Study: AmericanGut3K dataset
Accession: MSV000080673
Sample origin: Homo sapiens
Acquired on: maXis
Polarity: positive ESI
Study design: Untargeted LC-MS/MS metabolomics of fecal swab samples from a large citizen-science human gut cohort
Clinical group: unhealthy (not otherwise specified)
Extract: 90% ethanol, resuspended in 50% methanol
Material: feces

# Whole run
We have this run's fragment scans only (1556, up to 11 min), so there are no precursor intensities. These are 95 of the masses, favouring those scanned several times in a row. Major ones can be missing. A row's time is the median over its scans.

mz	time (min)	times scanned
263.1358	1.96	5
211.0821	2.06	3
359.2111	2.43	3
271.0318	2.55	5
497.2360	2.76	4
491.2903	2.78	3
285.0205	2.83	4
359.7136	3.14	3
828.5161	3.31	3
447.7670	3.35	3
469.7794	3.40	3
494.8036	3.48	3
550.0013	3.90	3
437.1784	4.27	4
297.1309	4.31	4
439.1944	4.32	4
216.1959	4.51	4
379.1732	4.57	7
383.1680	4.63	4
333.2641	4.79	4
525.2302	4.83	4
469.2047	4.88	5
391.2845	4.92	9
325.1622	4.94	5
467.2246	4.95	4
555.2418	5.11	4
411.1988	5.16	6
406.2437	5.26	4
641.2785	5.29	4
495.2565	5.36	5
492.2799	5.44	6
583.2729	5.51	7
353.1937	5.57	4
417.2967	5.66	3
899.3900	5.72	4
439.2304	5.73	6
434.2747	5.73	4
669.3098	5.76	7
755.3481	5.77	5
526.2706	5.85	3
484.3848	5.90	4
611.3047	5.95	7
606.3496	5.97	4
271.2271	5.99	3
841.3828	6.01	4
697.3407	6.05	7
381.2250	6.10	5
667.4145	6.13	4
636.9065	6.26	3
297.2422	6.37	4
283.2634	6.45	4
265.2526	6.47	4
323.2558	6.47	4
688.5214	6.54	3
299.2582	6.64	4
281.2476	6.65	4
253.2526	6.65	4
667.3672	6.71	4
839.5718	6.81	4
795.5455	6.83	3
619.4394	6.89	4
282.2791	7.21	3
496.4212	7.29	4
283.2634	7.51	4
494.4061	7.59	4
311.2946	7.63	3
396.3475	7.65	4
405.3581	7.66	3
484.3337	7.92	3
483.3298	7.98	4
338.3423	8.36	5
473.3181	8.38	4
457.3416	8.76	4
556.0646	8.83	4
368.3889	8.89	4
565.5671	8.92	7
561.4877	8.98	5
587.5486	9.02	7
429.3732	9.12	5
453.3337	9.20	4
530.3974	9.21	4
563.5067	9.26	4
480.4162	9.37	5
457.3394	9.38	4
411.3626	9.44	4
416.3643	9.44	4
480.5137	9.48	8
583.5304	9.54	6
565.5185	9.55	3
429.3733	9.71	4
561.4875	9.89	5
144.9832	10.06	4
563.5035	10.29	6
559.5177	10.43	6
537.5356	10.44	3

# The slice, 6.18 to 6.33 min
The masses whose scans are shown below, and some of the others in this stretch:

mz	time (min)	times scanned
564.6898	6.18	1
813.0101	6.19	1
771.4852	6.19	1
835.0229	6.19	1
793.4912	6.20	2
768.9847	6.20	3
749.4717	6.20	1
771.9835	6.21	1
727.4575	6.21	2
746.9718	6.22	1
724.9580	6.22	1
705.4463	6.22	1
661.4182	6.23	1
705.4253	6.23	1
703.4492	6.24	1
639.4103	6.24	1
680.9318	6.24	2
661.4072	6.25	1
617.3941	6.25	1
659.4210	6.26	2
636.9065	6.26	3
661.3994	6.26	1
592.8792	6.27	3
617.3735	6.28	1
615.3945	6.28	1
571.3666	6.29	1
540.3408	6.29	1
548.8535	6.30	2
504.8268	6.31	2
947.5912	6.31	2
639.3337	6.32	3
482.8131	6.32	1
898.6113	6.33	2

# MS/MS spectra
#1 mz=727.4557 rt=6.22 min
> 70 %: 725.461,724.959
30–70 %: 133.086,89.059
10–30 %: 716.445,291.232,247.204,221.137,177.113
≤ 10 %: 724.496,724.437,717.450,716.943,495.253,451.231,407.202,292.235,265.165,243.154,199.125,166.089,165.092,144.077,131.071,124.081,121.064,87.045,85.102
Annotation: By mass alone: 165.092 C10H13O2+, 133.086 C6H13O3+, 131.071 C6H11O3+, 89.059 C4H9O2+, 87.045 C4H7O2+, 85.102 C6H13+. Often a marker: 133.086 (polyethylene glycol unit), 89.059 (polyethylene glycol unit); isomers are possible.

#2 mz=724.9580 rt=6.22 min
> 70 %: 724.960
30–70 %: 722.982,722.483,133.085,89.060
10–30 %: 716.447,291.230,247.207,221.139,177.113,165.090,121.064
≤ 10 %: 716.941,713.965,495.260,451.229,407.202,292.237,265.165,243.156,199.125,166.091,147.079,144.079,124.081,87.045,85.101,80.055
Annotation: By mass alone: 89.060 C4H9O2+, 87.045 C4H7O2+, 85.101 C6H13+. Often a marker: 89.060 (polyethylene glycol unit); isomers are possible.

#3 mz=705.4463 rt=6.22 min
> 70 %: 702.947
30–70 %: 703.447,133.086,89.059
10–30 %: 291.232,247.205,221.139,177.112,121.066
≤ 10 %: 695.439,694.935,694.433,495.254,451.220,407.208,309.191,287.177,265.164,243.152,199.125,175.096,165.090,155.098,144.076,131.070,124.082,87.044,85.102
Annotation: By mass alone: 121.066 C8H9O+, 89.059 C4H9O2+, 87.044 C4H7O2+, 85.102 C6H13+. Often a marker: 89.059 (polyethylene glycol unit); isomers are possible.

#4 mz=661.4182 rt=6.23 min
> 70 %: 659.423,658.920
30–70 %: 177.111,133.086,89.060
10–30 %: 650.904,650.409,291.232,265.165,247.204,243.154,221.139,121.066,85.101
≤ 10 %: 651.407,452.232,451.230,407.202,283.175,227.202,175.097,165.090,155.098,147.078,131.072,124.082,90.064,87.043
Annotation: By mass alone: 89.060 C4H9O2+, 85.101 C6H13+. Often a marker: 89.060 (polyethylene glycol unit); isomers are possible.

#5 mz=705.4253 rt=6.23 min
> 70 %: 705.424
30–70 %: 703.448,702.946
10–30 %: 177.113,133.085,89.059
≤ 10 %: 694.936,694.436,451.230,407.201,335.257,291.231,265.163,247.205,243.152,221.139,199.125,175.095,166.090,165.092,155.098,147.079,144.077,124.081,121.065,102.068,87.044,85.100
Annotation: By mass alone: 89.059 C4H9O2+, 87.044 C4H7O2+, 85.100 C6H13+. Often a marker: 89.059 (polyethylene glycol unit); isomers are possible.

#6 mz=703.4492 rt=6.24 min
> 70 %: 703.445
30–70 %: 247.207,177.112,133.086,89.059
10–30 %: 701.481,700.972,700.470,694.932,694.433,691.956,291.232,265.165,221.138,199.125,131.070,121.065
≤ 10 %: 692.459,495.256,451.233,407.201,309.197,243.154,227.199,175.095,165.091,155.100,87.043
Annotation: By mass alone: 89.059 C4H9O2+. Often a marker: 89.059 (polyethylene glycol unit); isomers are possible.

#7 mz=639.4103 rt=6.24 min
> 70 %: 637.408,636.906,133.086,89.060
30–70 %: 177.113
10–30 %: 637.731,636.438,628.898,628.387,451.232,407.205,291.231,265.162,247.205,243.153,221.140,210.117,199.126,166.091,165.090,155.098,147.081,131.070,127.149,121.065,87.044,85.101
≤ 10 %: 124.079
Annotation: By mass alone: 121.065 C8H9O+, 89.060 C4H9O2+, 87.044 C4H7O2+, 85.101 C6H13+. Often a marker: 89.060 (polyethylene glycol unit); isomers are possible.

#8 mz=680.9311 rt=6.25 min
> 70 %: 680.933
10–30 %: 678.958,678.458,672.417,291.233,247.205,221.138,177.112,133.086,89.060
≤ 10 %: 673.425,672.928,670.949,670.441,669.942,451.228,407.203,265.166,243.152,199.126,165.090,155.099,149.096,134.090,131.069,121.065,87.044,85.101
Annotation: By mass alone: 133.086 C6H13O3+, 89.060 C4H9O2+, 87.044 C4H7O2+, 85.101 C6H13+. Often a marker: 133.086 (polyethylene glycol unit), 89.060 (polyethylene glycol unit); isomers are possible.

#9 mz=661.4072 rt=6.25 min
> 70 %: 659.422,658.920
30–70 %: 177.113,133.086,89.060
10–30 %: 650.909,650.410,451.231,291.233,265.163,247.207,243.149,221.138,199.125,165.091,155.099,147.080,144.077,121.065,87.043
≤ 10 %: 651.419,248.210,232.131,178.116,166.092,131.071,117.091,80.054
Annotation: By mass alone: 131.071 C6H11O3+, 89.060 C4H9O2+, 87.043 C4H7O2+. Often a marker: 89.060 (polyethylene glycol unit); isomers are possible.

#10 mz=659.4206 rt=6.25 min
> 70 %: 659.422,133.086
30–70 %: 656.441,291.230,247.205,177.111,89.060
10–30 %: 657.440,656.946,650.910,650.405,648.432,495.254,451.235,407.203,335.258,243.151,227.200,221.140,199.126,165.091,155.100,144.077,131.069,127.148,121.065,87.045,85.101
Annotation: By mass alone: 127.148 C9H19+, 89.060 C4H9O2+, 87.045 C4H7O2+, 85.101 C6H13+. Often a marker: 89.060 (polyethylene glycol unit); isomers are possible.

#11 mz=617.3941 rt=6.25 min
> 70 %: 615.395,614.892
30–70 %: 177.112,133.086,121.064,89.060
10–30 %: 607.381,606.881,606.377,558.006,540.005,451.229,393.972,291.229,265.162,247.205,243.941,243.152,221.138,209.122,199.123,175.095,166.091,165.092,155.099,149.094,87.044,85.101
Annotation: By mass alone: 89.060 C4H9O2+, 87.044 C4H7O2+, 85.101 C6H13+. Often a marker: 89.060 (polyethylene glycol unit); isomers are possible.

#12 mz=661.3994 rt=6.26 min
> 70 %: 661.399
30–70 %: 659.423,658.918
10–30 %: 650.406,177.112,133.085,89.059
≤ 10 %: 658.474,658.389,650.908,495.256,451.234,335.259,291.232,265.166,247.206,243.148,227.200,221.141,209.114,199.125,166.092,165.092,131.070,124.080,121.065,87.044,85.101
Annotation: Ion formula probably C30H61O15+.

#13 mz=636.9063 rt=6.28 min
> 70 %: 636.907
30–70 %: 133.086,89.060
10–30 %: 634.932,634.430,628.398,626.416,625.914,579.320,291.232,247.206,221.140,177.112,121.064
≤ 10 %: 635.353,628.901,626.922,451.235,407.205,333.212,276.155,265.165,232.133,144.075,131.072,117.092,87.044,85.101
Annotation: By mass alone: 133.086 C6H13O3+, 89.060 C4H9O2+, 87.044 C4H7O2+, 85.101 C6H13+. Often a marker: 133.086 (polyethylene glycol unit), 89.060 (polyethylene glycol unit); isomers are possible.

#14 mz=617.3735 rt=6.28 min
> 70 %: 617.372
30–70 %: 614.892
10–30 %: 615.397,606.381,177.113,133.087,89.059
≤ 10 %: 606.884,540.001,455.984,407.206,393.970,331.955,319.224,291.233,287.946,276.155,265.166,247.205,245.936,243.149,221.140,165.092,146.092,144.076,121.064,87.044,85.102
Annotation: By mass alone: 165.092 C10H13O2+, 144.076 C5H10N3O2+, 133.087 C6H13O3+, 89.059 C4H9O2+, 87.044 C4H7O2+, 85.102 C6H13+. Often a marker: 133.087 (polyethylene glycol unit), 89.059 (polyethylene glycol unit); isomers are possible.

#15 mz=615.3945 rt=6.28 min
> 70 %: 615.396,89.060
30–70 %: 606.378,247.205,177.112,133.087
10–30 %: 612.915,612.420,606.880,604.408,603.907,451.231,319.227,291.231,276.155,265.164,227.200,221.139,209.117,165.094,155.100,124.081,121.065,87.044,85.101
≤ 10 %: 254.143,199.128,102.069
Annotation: Ion formula probably C29H59O13+. This scan alone may not settle the call. (p = 0.75).
Peak formulas, by exact mass:
615.396 = C29H59O13+ precursor
319.227 = C20H31O3+
291.231 = C19H31O2+
265.164 = C12H25O6+
247.205 = C17H27O+
227.200 = C14H27O2+
221.139 = C10H21O5+
209.117 = C12H17O3+
177.112 = C8H17O4+
121.065 = C8H9O+
89.060 = C4H9O2+
87.044 = C4H7O2+
85.101 = C6H13+

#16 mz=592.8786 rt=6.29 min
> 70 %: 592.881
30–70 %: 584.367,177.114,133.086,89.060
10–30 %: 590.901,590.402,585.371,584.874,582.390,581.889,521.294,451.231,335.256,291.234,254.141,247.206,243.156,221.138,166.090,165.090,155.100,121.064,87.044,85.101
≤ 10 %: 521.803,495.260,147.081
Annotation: By mass alone: 89.060 C4H9O2+, 87.044 C4H7O2+, 85.101 C6H13+. Often a marker: 89.060 (polyethylene glycol unit); isomers are possible.

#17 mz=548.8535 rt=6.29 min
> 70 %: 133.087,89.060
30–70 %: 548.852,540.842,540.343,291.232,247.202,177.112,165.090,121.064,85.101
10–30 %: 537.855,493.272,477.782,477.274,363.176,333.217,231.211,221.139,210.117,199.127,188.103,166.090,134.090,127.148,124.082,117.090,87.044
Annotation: By mass alone: 133.087 C6H13O3+, 127.148 C9H19+, 89.060 C4H9O2+, 87.044 C4H7O2+, 85.101 C6H13+. Often a marker: 133.087 (polyethylene glycol unit), 89.060 (polyethylene glycol unit); isomers are possible.

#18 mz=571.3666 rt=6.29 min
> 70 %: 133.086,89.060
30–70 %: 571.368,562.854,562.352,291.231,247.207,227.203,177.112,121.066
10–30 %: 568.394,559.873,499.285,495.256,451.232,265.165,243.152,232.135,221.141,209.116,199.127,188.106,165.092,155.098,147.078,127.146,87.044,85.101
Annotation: Ion formula probably C27H55O12+. This scan alone may not settle the call.

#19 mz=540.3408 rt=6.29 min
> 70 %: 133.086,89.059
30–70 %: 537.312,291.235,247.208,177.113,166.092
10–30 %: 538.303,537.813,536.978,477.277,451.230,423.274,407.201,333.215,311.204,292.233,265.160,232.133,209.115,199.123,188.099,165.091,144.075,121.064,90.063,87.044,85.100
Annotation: By mass alone: 133.086 C6H13O3+, 89.059 C4H9O2+, 87.044 C4H7O2+, 85.100 C6H13+. Often a marker: 133.086 (polyethylene glycol unit), 89.059 (polyethylene glycol unit); isomers are possible.

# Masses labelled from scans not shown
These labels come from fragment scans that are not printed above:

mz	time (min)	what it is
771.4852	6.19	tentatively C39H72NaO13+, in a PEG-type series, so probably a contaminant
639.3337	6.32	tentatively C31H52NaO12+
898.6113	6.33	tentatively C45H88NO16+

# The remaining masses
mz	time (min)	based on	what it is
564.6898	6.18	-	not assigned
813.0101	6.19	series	probably a PEG-type polymer or detergent, one of a series with steps of C2H4O
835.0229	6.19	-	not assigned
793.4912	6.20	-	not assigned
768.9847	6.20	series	probably a PEG-type polymer or detergent, one of a series with steps of C2H4O
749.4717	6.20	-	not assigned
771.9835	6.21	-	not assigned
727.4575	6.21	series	probably a PEG-type polymer or detergent, one of a series with steps of C2H4O
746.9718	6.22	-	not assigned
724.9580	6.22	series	probably a PEG-type polymer or detergent, one of a series with steps of C2H4O
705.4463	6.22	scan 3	not assigned
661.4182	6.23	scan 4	not assigned
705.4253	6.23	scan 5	not assigned
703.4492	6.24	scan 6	not assigned
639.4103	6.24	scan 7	not assigned
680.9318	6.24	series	probably a PEG-type polymer or detergent, one of a series with steps of C2H4O
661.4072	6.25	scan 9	not assigned
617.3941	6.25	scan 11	not assigned
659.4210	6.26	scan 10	not assigned
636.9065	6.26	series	probably a PEG-type polymer or detergent, one of a series with steps of C2H4O
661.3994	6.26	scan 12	tentatively C30H61O15+
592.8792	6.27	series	probably a PEG-type polymer or detergent, one of a series with steps of C2H4O
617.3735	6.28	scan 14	not assigned
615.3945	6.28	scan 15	tentatively C29H59O13+
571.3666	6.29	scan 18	tentatively C27H55O12+
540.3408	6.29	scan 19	not assigned
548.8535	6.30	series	probably a PEG-type polymer or detergent, one of a series with steps of C2H4O
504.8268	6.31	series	probably a PEG-type polymer or detergent, one of a series with steps of C2H4O
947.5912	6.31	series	probably a PEG-type polymer or detergent, one of a series with steps of C2H4O
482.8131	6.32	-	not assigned